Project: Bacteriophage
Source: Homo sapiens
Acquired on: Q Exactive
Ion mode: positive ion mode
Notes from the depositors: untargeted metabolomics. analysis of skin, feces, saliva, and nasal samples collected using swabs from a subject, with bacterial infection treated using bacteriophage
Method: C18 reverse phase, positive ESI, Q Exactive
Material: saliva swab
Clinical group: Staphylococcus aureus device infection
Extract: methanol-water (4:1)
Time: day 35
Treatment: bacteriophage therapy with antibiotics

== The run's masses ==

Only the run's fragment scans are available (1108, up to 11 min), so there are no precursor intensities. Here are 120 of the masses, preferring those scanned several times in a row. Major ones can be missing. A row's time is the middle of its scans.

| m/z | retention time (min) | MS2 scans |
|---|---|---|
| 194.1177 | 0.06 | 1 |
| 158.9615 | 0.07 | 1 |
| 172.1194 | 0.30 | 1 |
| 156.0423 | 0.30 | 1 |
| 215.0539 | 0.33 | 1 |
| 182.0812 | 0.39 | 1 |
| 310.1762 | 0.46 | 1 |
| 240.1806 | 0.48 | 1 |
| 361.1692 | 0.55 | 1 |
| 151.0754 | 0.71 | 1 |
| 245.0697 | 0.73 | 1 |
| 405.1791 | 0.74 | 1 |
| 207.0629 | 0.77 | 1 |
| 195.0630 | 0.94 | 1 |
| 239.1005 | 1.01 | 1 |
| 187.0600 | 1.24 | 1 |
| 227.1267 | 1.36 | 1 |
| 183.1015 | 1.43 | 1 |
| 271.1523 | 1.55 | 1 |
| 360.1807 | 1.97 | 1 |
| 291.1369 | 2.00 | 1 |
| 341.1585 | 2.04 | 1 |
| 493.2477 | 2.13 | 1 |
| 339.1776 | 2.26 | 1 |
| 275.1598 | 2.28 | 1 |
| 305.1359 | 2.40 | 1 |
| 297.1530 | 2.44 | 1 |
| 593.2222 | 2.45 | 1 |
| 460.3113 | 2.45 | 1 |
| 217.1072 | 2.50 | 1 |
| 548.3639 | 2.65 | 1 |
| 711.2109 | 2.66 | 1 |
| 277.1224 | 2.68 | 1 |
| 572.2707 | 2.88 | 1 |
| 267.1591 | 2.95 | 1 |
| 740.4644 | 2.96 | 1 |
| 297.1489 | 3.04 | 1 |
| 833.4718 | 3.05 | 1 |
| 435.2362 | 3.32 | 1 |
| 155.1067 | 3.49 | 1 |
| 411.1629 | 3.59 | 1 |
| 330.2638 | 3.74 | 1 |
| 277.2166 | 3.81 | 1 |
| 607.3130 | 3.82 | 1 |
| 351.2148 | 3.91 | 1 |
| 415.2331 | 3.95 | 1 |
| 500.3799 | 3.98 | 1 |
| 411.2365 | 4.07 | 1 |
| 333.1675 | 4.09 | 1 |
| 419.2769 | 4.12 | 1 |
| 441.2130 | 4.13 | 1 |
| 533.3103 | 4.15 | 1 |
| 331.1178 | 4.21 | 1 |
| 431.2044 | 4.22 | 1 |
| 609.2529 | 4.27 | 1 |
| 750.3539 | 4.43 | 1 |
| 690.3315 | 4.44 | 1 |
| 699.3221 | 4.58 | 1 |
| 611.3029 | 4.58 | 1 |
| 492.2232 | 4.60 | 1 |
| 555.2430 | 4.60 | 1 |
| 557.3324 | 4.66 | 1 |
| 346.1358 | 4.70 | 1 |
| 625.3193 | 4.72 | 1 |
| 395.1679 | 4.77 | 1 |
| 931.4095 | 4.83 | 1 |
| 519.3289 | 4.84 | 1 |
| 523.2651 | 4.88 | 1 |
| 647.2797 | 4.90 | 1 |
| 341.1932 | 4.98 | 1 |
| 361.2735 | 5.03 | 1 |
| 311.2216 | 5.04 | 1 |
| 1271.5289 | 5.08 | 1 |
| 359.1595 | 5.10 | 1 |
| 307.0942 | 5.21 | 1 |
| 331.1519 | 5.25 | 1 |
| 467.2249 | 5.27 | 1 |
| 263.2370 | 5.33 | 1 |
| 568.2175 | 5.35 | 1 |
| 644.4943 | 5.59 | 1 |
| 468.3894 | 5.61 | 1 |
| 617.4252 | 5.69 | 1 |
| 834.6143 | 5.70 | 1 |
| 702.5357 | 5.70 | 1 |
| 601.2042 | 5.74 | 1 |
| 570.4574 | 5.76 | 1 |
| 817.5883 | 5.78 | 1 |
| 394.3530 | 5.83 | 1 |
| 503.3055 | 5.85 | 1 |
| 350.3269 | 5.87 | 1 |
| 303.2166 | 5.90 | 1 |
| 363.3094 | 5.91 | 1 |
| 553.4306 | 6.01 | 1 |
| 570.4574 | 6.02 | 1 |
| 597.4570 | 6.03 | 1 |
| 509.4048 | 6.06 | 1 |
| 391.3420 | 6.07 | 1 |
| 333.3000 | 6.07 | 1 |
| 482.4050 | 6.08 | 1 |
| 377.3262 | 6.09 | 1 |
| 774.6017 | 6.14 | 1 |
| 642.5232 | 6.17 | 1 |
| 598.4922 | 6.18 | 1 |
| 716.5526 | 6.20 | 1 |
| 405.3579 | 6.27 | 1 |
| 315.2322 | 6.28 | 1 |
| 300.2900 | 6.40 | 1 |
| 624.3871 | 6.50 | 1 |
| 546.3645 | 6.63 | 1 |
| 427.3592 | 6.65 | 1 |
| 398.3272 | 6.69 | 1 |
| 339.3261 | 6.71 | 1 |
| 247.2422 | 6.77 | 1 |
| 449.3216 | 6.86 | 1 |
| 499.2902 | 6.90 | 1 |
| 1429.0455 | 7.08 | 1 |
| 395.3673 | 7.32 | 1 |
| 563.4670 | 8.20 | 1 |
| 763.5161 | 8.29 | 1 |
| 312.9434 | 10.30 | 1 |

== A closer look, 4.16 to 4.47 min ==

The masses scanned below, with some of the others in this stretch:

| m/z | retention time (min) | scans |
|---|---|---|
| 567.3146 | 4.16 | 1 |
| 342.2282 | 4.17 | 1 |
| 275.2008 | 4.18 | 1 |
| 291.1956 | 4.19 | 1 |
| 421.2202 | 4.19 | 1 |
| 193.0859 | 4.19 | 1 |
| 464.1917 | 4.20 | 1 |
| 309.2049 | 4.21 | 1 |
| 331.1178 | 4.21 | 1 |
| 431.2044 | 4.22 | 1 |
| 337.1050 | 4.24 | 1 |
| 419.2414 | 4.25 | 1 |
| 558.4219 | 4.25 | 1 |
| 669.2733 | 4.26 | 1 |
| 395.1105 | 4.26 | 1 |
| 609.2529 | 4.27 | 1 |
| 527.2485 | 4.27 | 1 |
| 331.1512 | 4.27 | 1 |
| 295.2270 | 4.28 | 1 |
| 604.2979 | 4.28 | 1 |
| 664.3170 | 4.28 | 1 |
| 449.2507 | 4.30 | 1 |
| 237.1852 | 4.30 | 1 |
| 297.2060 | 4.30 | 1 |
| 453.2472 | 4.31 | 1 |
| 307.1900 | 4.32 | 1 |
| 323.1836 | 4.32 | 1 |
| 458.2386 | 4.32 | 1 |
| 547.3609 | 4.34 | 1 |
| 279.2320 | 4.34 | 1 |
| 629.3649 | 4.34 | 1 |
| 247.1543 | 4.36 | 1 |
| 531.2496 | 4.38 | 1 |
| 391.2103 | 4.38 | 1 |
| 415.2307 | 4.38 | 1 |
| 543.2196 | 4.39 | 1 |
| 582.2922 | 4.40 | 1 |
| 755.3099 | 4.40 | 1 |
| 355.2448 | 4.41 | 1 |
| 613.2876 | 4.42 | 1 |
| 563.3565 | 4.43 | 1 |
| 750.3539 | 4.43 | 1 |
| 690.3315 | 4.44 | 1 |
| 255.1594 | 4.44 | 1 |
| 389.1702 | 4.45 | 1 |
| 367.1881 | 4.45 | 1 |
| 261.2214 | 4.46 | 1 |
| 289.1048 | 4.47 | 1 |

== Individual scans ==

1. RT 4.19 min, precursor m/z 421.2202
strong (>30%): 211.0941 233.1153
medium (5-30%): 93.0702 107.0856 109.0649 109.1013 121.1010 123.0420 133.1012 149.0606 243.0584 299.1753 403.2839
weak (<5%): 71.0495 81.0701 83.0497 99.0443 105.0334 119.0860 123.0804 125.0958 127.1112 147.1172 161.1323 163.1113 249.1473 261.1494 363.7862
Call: Fragments with one fitting formula: 133.1012 C10H13+, 121.1010 C9H13+, 109.1013 C8H13+, 109.0649 C7H9O+, 107.0856 C8H11+, 93.0702 C7H9+.

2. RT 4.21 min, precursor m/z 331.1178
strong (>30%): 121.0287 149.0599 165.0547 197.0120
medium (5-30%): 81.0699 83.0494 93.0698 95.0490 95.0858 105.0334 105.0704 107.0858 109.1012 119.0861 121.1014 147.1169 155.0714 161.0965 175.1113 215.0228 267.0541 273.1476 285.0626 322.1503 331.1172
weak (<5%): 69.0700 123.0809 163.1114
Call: Ion formula probably C18H19O6+. Confidence 0.82.
Candidates for C18H18O6 [M+H]+, with the chance of each: O=C(OCCOCCOC(=O)c1ccc(O)cc1)c1ccccc1 (in silico) (9%) | O=C(OCCOCCOC(=O)c1ccccc1O)c1ccccc1 (in silico) (8%) | something else (83%)
Fragment ions: 69.0700 C5H9+ | 81.0699 C6H9+ | 83.0494 C5H7O+ | 93.0698 C7H9+ | 95.0490 C6H7O+ | 95.0858 C7H11+ | 105.0334 C7H5O+ | 105.0704 C8H9+ | 107.0858 C8H11+ | 109.1012 C8H13+ | 119.0861 C9H11+ | 121.0287 C7H5O2+ | 121.1014 C9H13+ | 123.0809 C8H11O+ | 147.1169 C11H15+ | 149.0599 C9H9O2+ | 155.0714 C8H11O3+ | 161.0965 C11H13O+ | 163.1114 C11H15O+ | 165.0547 C9H9O3+ | 175.1113 C12H15O+ | 331.1172 C18H19O6+ precursor

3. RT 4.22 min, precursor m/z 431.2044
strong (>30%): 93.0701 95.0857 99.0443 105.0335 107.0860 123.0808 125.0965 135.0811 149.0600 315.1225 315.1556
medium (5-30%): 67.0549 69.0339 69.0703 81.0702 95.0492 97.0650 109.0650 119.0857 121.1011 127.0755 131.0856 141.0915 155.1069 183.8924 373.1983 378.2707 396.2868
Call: Ion formula probably C22H32NaO7+. Confidence 0.53.
Fragment ions: 67.0549 C5H7+ | 69.0339 C4H5O+ | 69.0703 C5H9+ | 81.0702 C6H9+ | 93.0701 C7H9+ | 95.0492 C6H7O+ | 95.0857 C7H11+ | 97.0650 C6H9O+ | 99.0443 C5H7O2+ | 105.0335 C7H5O+ | 107.0860 C8H11+ | 109.0650 C7H9O+ | 119.0857 C9H11+ | 121.1011 C9H13+ | 123.0808 C8H11O+ | 125.0965 C8H13O+ | 127.0755 C7H11O2+ | 131.0856 C10H11+ | 135.0811 C9H11O+ | 141.0915 C8H13O2+ | 149.0600 C9H9O2+ | 155.1069 C9H15O2+ | 373.1983 C20H30NaO5+

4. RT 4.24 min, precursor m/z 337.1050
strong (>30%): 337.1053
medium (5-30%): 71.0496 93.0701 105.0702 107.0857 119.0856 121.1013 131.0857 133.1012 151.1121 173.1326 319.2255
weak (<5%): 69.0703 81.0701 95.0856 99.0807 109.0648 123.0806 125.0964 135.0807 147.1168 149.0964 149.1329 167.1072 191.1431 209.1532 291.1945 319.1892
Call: Ion formula probably C18H18NaO5+. This scan alone may not settle the call. Confidence 0.68.
Fragment ions: 69.0703 C5H9+ | 71.0496 C4H7O+ | 81.0701 C6H9+ | 93.0701 C7H9+ | 95.0856 C7H11+ | 99.0807 C6H11O+ | 105.0702 C8H9+ | 107.0857 C8H11+ | 109.0648 C7H9O+ | 119.0856 C9H11+ | 121.1013 C9H13+ | 123.0806 C8H11O+ | 125.0964 C8H13O+ | 131.0857 C10H11+ | 133.1012 C10H13+ | 135.0807 C9H11O+ | 147.1168 C11H15+ | 149.0964 C10H13O+ | 151.1121 C10H15O+ | 167.1072 C10H15O2+ | 337.1053 C18H18NaO5+ precursor

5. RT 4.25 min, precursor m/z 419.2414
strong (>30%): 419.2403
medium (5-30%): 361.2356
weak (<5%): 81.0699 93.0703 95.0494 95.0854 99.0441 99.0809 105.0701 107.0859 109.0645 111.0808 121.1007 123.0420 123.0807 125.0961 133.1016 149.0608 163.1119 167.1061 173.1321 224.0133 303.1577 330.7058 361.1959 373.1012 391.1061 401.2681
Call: Likely formula C22H36O6 ([M+Na]+, ion C22H36NaO6+). Confidence 0.75.
Candidates for C22H36O6 [M+Na]+, with the chance of each: 10-Hydroxy-18-methoxybetaenone, CCC(C)C1C(C)(O)C(=O)C2(O)CC(C)(O)CC(C)C2C1(C)C(=O)C=COC (7%) | CCC1OC(=O)C(C)C(O)C(C)C2OC3(OC1(C)C=C3C)C(C)CC2(C)OC (6%) | something else (87%)
Fragment ions: 81.0699 C6H9+ | 93.0703 C7H9+ | 95.0494 C6H7O+ | 95.0854 C7H11+ | 99.0441 C5H7O2+ | 99.0809 C6H11O+ | 105.0701 C8H9+ | 107.0859 C8H11+ | 109.0645 C7H9O+ | 111.0808 C7H11O+ | 121.1007 C9H13+ | 123.0420 C5H8NaO2+ | 123.0807 C8H11O+ | 125.0961 C8H13O+ | 133.1016 C10H13+ | 149.0608 C9H9O2+ | 163.1119 C11H15O+ | 167.1061 C10H15O2+ | 173.1321 C13H17+ | 303.1577 C16H24NaO4+ | 361.2356 C20H34NaO4+ | 419.2403 C22H36NaO6+ precursor

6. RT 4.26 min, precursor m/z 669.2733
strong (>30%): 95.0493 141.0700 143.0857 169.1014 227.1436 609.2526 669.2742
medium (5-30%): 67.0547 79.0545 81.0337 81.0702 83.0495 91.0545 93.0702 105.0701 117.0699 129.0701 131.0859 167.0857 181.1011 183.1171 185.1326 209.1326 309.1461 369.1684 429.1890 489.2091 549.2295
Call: Likely formula C30H46O15 ([M+Na]+, ion C30H46NaO15+). Another ion of the same compound would help confirm this. Confidence 0.83.
Fragment ions: 67.0547 C5H7+ | 79.0545 C6H7+ | 81.0337 C5H5O+ | 81.0702 C6H9+ | 83.0495 C5H7O+ | 91.0545 C7H7+ | 93.0702 C7H9+ | 95.0493 C6H7O+ | 105.0701 C8H9+ | 117.0699 C9H9+ | 129.0701 C10H9+ | 131.0859 C10H11+ | 141.0700 C11H9+ | 143.0857 C11H11+ | 167.0857 C13H11+ | 169.1014 C13H13+ | 181.1011 C14H13+ | 183.1171 C14H15+ | 185.1326 C14H17+ | 209.1326 C16H17+ | 227.1436 C16H19O+ | 309.1461 C18H22NaO3+ | 369.1684 C20H26NaO5+ | 429.1890 C22H30NaO7+ | 489.2091 C24H34NaO9+ | 549.2295 C26H38NaO11+ | 609.2526 C28H42NaO13+ | 669.2742 C30H46NaO15+ precursor

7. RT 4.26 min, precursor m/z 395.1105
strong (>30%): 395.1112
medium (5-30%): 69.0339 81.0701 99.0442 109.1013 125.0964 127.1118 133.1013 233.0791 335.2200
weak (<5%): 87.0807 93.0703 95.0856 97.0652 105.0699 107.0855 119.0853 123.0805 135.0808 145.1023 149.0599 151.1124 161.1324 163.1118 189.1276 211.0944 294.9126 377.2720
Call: Likely formula C20H20O7 ([M+Na]+, ion C20H20NaO7+). Confidence 0.78.
Fragment ions: 69.0339 C4H5O+ | 81.0701 C6H9+ | 87.0807 C5H11O+ | 93.0703 C7H9+ | 95.0856 C7H11+ | 97.0652 C6H9O+ | 99.0442 C5H7O2+ | 105.0699 C8H9+ | 107.0855 C8H11+ | 109.1013 C8H13+ | 119.0853 C9H11+ | 123.0805 C8H11O+ | 125.0964 C8H13O+ | 127.1118 C8H15O+ | 133.1013 C10H13+ | 135.0808 C9H11O+ | 149.0599 C9H9O2+ | 151.1124 C10H15O+ | 161.1324 C12H17+ | 163.1118 C11H15O+ | 189.1276 C13H17O+ | 233.0791 C11H14NaO4+ | 395.1112 C20H20NaO7+ precursor

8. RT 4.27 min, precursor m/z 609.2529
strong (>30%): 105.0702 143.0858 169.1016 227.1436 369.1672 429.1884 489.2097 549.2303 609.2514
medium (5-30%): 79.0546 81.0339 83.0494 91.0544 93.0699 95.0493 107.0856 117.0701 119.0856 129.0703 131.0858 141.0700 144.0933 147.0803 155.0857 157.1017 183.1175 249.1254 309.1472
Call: Likely formula C28H42O13 ([M+Na]+, ion C28H42NaO13+). Confidence 0.85.
Fragment ions: 79.0546 C6H7+ | 81.0339 C5H5O+ | 83.0494 C5H7O+ | 91.0544 C7H7+ | 93.0699 C7H9+ | 95.0493 C6H7O+ | 105.0702 C8H9+ | 107.0856 C8H11+ | 117.0701 C9H9+ | 119.0856 C9H11+ | 129.0703 C10H9+ | 131.0858 C10H11+ | 141.0700 C11H9+ | 143.0858 C11H11+ | 144.0933 C11H12+• | 147.0803 C10H11O+ | 155.0857 C12H11+ | 157.1017 C12H13+ | 169.1016 C13H13+ | 183.1175 C14H15+ | 227.1436 C16H19O+ | 249.1254 C16H18NaO+ | 309.1472 C18H22NaO3+ | 369.1672 C20H26NaO5+ | 429.1884 C22H30NaO7+ | 489.2097 C24H34NaO9+ | 549.2303 C26H38NaO11+ | 609.2514 C28H42NaO13+ precursor

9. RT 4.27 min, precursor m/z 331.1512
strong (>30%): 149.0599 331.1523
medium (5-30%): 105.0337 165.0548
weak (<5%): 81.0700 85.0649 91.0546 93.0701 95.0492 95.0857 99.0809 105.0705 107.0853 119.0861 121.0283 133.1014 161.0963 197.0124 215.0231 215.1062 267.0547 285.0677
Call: Likely formula C17H24O5 ([M+Na]+, ion C17H24NaO5+). This scan alone may not settle the call. Confidence 0.75.
Fragment ions: 105.0337 C7H5O+ | 149.0599 C9H9O2+ | 165.0548 C9H9O3+ | 331.1523 C17H24NaO5+ precursor

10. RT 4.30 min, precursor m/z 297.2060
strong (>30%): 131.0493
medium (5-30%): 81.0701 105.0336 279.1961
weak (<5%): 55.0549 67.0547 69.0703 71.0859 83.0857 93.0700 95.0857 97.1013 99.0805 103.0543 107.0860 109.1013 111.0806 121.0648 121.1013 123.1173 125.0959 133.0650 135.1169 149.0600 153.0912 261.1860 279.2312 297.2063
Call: Ion formula probably C17H29O4+. Confidence 0.81.
Fragment ions: 71.0859 C5H11+ | 81.0701 C6H9+ | 95.0857 C7H11+ | 99.0805 C6H11O+ | 105.0336 C7H5O+ | 131.0493 C9H7O+ | 149.0600 C9H9O2+ | 279.1961 C17H27O3+ | 297.2063 C17H29O4+ precursor

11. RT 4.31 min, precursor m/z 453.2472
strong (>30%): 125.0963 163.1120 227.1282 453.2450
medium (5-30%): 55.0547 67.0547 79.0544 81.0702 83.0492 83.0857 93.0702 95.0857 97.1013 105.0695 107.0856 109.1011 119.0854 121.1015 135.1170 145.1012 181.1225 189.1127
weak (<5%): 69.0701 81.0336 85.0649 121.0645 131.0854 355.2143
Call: Possibly a dimer of the ion at 227.1282. Fragments with one fitting formula: 163.1120 C11H15O+, 145.1012 C11H13+, 135.1170 C10H15+, 131.0854 C10H11+, 125.0963 C8H13O+, 121.1015 C9H13+, 121.0645 C8H9O+, 119.0854 C9H11+, 109.1011 C8H13+, 107.0856 C8H11+, 105.0695 C8H9+, 97.1013 C7H13+, 95.0857 C7H11+, 93.0702 C7H9+, 85.0649 C5H9O+, 83.0857 C6H11+, 83.0492 C5H7O+, 81.0702 C6H9+, 81.0336 C5H5O+, 79.0544 C6H7+, 69.0701 C5H9+, 67.0547 C5H7+, 55.0547 C4H7+. Tentative formulas, best first: C24H37O8+, score 0.32.

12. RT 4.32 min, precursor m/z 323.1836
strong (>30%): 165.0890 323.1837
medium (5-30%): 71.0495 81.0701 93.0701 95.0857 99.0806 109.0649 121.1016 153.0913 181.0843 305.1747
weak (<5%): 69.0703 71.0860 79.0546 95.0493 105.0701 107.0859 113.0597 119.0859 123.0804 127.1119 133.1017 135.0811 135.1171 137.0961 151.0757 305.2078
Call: Fragments with one fitting formula: 153.0913 C9H13O2+, 137.0961 C9H13O+, 135.1171 C10H15+, 133.1017 C10H13+, 127.1119 C8H15O+, 123.0804 C8H11O+, 121.1016 C9H13+, 119.0859 C9H11+, 113.0597 C6H9O2+, 109.0649 C7H9O+, 107.0859 C8H11+, 105.0701 C8H9+, 99.0806 C6H11O+, 95.0857 C7H11+, 95.0493 C6H7O+, 93.0701 C7H9+, 81.0701 C6H9+, 79.0546 C6H7+, 71.0860 C5H11+, 71.0495 C4H7O+, 69.0703 C5H9+. Tentative formulas, best first: C16H28NaO5+, score 0.22.

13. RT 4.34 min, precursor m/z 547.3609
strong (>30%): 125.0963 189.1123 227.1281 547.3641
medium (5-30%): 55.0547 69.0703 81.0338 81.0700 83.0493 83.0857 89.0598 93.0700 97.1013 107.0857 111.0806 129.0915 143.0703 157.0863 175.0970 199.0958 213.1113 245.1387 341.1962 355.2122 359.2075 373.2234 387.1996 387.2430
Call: Fragments with one fitting formula: 157.0863 C8H13O3+, 143.0703 C7H11O3+, 129.0915 C7H13O2+, 125.0963 C8H13O+, 111.0806 C7H11O+, 107.0857 C8H11+, 97.1013 C7H13+, 93.0700 C7H9+, 89.0598 C4H9O2+, 83.0857 C6H11+, 83.0493 C5H7O+, 81.0700 C6H9+, 81.0338 C5H5O+, 69.0703 C5H9+, 55.0547 C4H7+. Tentative formulas, best first: C30H52NaO7+, score 0.22.

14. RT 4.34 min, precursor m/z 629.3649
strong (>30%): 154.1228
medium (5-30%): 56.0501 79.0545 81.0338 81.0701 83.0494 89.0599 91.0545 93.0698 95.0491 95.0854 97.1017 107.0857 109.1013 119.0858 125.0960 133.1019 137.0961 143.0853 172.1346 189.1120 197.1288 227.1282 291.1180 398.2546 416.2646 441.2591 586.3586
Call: Likely formula C31H52N2O11 ([M+H]+, ion C31H53N2O11+). Confidence 0.77.
Fragment ions: 56.0501 C3H6N+ | 79.0545 C6H7+ | 81.0338 C5H5O+ | 81.0701 C6H9+ | 83.0494 C5H7O+ | 89.0599 C4H9O2+ | 91.0545 C7H7+ | 93.0698 C7H9+ | 95.0491 C6H7O+ | 95.0854 C7H11+ | 97.1017 C7H13+ | 107.0857 C8H11+ | 109.1013 C8H13+ | 119.0858 C9H11+ | 125.0960 C8H13O+ | 133.1019 C10H13+ | 137.0961 C9H13O+ | 143.0853 C11H11+ | 154.1228 C9H16NO+ | 189.1120 C9H17O4+ | 197.1288 C10H17N2O2+ | 227.1282 C12H19O4+ | 398.2546 C21H36NO6+ | 416.2646 C21H38NO7+ | 441.2591 C22H37N2O7+ | 586.3586 C30H52NO10+

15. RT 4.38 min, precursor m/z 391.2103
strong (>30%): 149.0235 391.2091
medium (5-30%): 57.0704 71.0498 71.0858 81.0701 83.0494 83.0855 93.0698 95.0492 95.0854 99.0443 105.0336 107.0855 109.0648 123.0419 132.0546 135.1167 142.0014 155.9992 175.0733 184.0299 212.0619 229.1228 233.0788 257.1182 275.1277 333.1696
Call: Fragments with one fitting formula: 135.1167 C10H15+, 109.0648 C7H9O+, 107.0855 C8H11+, 99.0443 C5H7O2+, 95.0854 C7H11+, 95.0492 C6H7O+, 93.0698 C7H9+, 83.0855 C6H11+, 83.0494 C5H7O+, 81.0701 C6H9+, 71.0858 C5H11+, 71.0498 C4H7O+, 57.0704 C4H9+.

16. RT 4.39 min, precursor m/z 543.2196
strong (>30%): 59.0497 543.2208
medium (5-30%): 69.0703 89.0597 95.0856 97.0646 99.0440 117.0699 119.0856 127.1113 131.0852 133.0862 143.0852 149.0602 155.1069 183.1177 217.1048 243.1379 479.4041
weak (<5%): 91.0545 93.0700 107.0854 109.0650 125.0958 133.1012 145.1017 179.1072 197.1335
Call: Ion formula probably C27H36NaO10+. This scan alone may not settle the call. Confidence 0.79.
Fragment ions: 59.0497 C3H7O+ | 69.0703 C5H9+ | 89.0597 C4H9O2+ | 91.0545 C7H7+ | 93.0700 C7H9+ | 95.0856 C7H11+ | 97.0646 C6H9O+ | 99.0440 C5H7O2+ | 107.0854 C8H11+ | 109.0650 C7H9O+ | 117.0699 C9H9+ | 119.0856 C9H11+ | 125.0958 C8H13O+ | 127.1113 C8H15O+ | 131.0852 C10H11+ | 133.0862 C6H13O3+ | 133.1012 C10H13+ | 143.0852 C11H11+ | 145.1017 C11H13+ | 149.0602 C9H9O2+ | 155.1069 C9H15O2+ | 179.1072 C11H15O2+ | 183.1177 C14H15+ | 197.1335 C15H17+ | 217.1048 C8H18NaO5+ | 243.1379 C16H19O2+ | 543.2208 C27H36NaO10+ precursor

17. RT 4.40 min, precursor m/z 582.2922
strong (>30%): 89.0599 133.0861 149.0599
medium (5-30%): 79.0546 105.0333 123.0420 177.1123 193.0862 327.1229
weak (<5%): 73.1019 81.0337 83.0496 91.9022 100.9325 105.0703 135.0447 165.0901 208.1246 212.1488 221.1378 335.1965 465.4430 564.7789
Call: Ion formula probably C29H44NO11+. Confidence 0.57.
Fragment ions: 79.0546 C6H7+ | 89.0599 C4H9O2+ | 105.0333 C7H5O+ | 133.0861 C6H13O3+ | 149.0599 C9H9O2+ | 177.1123 C8H17O4+ | 193.0862 C11H13O3+ | 221.1378 C10H21O5+

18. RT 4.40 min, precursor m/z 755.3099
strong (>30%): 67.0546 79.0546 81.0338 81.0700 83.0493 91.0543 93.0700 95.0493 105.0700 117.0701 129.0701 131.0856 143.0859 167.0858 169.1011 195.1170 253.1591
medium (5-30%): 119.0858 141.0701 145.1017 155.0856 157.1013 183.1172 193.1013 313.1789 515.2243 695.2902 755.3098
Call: Ion formula probably C34H52NaO17+. Another ion of the same compound would help confirm this. Confidence 0.73.
Fragment ions: 67.0546 C5H7+ | 79.0546 C6H7+ | 81.0338 C5H5O+ | 81.0700 C6H9+ | 83.0493 C5H7O+ | 91.0543 C7H7+ | 93.0700 C7H9+ | 95.0493 C6H7O+ | 105.0700 C8H9+ | 117.0701 C9H9+ | 119.0858 C9H11+ | 129.0701 C10H9+ | 131.0856 C10H11+ | 141.0701 C11H9+ | 143.0859 C11H11+ | 145.1017 C11H13+ | 155.0856 C12H11+ | 157.1013 C12H13+ | 167.0858 C13H11+ | 169.1011 C13H13+ | 183.1172 C14H15+ | 193.1013 C15H13+ | 195.1170 C15H15+ | 253.1591 C18H21O+ | 515.2243 C26H36NaO9+ | 695.2902 C32H48NaO15+ | 755.3098 C34H52NaO17+ precursor

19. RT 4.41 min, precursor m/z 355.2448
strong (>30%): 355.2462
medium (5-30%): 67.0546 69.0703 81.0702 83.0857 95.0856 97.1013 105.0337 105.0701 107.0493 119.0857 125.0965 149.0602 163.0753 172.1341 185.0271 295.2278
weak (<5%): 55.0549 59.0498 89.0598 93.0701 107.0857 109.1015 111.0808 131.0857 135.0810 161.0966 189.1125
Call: Fragments with one fitting formula: 135.0810 C9H11O+, 131.0857 C10H11+, 125.0965 C8H13O+, 119.0857 C9H11+, 111.0808 C7H11O+, 109.1015 C8H13+, 107.0857 C8H11+, 107.0493 C7H7O+, 105.0701 C8H9+, 97.1013 C7H13+, 95.0856 C7H11+, 93.0701 C7H9+, 89.0598 C4H9O2+, 83.0857 C6H11+, 81.0702 C6H9+, 69.0703 C5H9+, 67.0546 C5H7+, 59.0498 C3H7O+.

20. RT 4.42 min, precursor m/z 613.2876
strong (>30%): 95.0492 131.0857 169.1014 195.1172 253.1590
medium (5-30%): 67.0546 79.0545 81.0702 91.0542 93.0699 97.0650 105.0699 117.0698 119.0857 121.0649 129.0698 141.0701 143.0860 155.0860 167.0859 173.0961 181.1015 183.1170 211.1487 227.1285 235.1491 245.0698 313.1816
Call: Fragments with one fitting formula: 169.1014 C13H13+, 155.0860 C12H11+, 143.0860 C11H11+, 141.0701 C11H9+, 131.0857 C10H11+, 129.0698 C10H9+, 121.0649 C8H9O+, 119.0857 C9H11+, 117.0698 C9H9+, 105.0699 C8H9+, 97.0650 C6H9O+, 95.0492 C6H7O+, 93.0699 C7H9+, 91.0542 C7H7+, 81.0702 C6H9+, 79.0545 C6H7+, 67.0546 C5H7+. Tentative formulas, best first: C30H45O13+, score 0.18.

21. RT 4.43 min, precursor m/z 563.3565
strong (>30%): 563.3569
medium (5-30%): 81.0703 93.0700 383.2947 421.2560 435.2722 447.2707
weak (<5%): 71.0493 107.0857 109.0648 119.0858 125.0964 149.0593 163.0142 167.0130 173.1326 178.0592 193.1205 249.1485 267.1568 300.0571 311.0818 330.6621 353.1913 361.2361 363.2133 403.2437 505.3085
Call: Likely formula C30H52O8 ([M+Na]+, ion C30H52NaO8+). This scan alone may not settle the call. Confidence 0.74.
Candidates for C30H52O8 [M+Na]+, with the chance of each: CC(C)(O)C=CCC(C)(O)C1CCC(C)(C2CCC(C3(C)CCC(C(C)(O)CC=CC(C)(C)OO)O3)O2)O1 (17%) | something else (83%)
Fragment ions: 71.0493 C4H7O+ | 81.0703 C6H9+ | 93.0700 C7H9+ | 107.0857 C8H11+ | 109.0648 C7H9O+ | 119.0858 C9H11+ | 125.0964 C8H13O+ | 149.0593 C9H9O2+ | 173.1326 C13H17+ | 193.1205 C10H18NaO2+ | 249.1485 C15H21O3+ | 267.1568 C13H24NaO4+ | 361.2361 C20H34NaO4+ | 363.2133 C19H32NaO5+ | 421.2560 C22H38NaO6+ | 435.2722 C23H40NaO6+ | 447.2707 C24H40NaO6+ | 563.3569 C30H52NaO8+ precursor

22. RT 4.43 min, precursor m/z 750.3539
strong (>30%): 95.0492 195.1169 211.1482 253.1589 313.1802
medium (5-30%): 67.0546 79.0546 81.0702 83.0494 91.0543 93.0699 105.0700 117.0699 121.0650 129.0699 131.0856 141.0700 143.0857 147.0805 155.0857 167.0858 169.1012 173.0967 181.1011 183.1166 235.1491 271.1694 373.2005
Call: Likely formula C34H52O17 ([M+NH4]+, ion C34H56NO17+). Confidence 0.75.
Fragment ions: 67.0546 C5H7+ | 79.0546 C6H7+ | 81.0702 C6H9+ | 83.0494 C5H7O+ | 91.0543 C7H7+ | 93.0699 C7H9+ | 95.0492 C6H7O+ | 105.0700 C8H9+ | 117.0699 C9H9+ | 121.0650 C8H9O+ | 129.0699 C10H9+ | 131.0856 C10H11+ | 141.0700 C11H9+ | 143.0857 C11H11+ | 147.0805 C10H11O+ | 155.0857 C12H11+ | 167.0858 C13H11+ | 169.1012 C13H13+ | 173.0967 C12H13O+ | 181.1011 C14H13+ | 183.1166 C14H15+ | 195.1169 C15H15+ | 211.1482 C16H19+ | 235.1491 C18H19+ | 253.1589 C18H21O+ | 271.1694 C18H23O2+ | 313.1802 C20H25O3+ | 373.2005 C22H29O5+

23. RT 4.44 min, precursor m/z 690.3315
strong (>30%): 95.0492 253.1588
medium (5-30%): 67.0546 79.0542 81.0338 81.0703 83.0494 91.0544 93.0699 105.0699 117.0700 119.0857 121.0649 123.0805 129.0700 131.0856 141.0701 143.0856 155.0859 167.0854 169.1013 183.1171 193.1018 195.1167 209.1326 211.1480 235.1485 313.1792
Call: Likely formula C32H48O15 ([M+NH4]+, ion C32H52NO15+). Confidence 0.81.
Fragment ions: 67.0546 C5H7+ | 79.0542 C6H7+ | 81.0338 C5H5O+ | 81.0703 C6H9+ | 83.0494 C5H7O+ | 91.0544 C7H7+ | 93.0699 C7H9+ | 95.0492 C6H7O+ | 105.0699 C8H9+ | 117.0700 C9H9+ | 119.0857 C9H11+ | 121.0649 C8H9O+ | 123.0805 C8H11O+ | 129.0700 C10H9+ | 131.0856 C10H11+ | 141.0701 C11H9+ | 143.0856 C11H11+ | 155.0859 C12H11+ | 167.0854 C13H11+ | 169.1013 C13H13+ | 183.1171 C14H15+ | 193.1018 C15H13+ | 195.1167 C15H15+ | 209.1326 C16H17+ | 211.1480 C16H19+ | 235.1485 C18H19+ | 253.1588 C18H21O+ | 313.1792 C20H25O3+

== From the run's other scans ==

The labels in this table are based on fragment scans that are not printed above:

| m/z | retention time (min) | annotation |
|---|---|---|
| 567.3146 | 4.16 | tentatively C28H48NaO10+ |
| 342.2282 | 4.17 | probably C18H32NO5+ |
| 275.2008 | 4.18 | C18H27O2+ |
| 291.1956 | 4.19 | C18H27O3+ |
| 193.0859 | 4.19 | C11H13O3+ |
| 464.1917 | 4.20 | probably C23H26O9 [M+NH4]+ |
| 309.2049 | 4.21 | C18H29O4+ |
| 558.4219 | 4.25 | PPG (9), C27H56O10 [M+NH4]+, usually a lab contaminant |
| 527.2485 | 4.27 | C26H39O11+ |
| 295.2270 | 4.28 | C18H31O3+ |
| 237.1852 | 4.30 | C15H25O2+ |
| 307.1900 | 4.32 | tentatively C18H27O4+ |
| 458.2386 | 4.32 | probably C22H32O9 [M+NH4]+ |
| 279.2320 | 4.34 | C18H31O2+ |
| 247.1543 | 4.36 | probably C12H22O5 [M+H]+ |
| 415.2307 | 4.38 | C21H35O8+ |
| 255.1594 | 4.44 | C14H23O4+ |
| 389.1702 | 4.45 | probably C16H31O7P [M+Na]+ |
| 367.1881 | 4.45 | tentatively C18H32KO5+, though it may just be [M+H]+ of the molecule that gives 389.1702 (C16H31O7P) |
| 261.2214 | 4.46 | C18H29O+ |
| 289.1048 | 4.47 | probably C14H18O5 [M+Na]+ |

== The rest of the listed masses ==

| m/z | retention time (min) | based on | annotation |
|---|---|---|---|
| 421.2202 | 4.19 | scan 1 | unknown |
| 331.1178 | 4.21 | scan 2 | tentatively C18H19O6+ |
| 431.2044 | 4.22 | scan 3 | tentatively C22H32NaO7+ |
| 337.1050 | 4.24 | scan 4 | tentatively C18H18NaO5+ |
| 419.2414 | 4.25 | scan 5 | probably C22H36O6 [M+Na]+ |
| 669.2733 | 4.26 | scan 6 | probably C30H46O15 [M+Na]+ |
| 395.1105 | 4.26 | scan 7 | probably C20H20O7 [M+Na]+ |
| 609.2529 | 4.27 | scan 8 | probably C28H42O13 [M+Na]+ |
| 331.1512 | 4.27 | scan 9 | probably C17H24O5 [M+Na]+ |
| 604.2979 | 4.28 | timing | probably [M+NH4]+ of the molecule that gives 609.2529 (C28H42O13) |
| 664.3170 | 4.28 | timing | probably [M+NH4]+ of the molecule that gives 669.2733 (C30H46O15) |
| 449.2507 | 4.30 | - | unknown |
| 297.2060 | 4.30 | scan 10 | tentatively C17H29O4+ |
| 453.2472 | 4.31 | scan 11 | unknown |
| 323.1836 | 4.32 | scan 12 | unknown |
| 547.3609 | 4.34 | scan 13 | unknown |
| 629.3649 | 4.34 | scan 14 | probably C31H52N2O11 [M+H]+ |
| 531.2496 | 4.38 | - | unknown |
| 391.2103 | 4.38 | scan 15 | unknown |
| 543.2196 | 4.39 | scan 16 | tentatively C27H36NaO10+ |
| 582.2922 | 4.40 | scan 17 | tentatively C29H44NO11+ |
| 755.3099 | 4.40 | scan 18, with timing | probably [M+Na]+ of the molecule that gives 750.3539 (C34H52O17) |
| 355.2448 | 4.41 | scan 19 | unknown |
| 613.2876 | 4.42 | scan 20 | unknown |
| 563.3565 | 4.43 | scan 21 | probably C30H52O8 [M+Na]+ |
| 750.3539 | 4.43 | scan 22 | probably C34H52O17 [M+NH4]+ |
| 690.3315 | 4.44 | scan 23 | probably C32H48O15 [M+NH4]+ |

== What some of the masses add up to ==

- At 4.26 min, 2 masses probably come from one molecule, C30H46O15: 669.2733 [M+Na]+ and 664.3170 [M+NH4]+.
- At 4.27 min, 2 masses probably come from one molecule, C28H42O13: 609.2529 [M+Na]+ and 604.2979 [M+NH4]+.
- At 4.43 min, 2 masses probably come from one molecule, C34H52O17: 750.3539 [M+NH4]+ and 755.3099 [M+Na]+.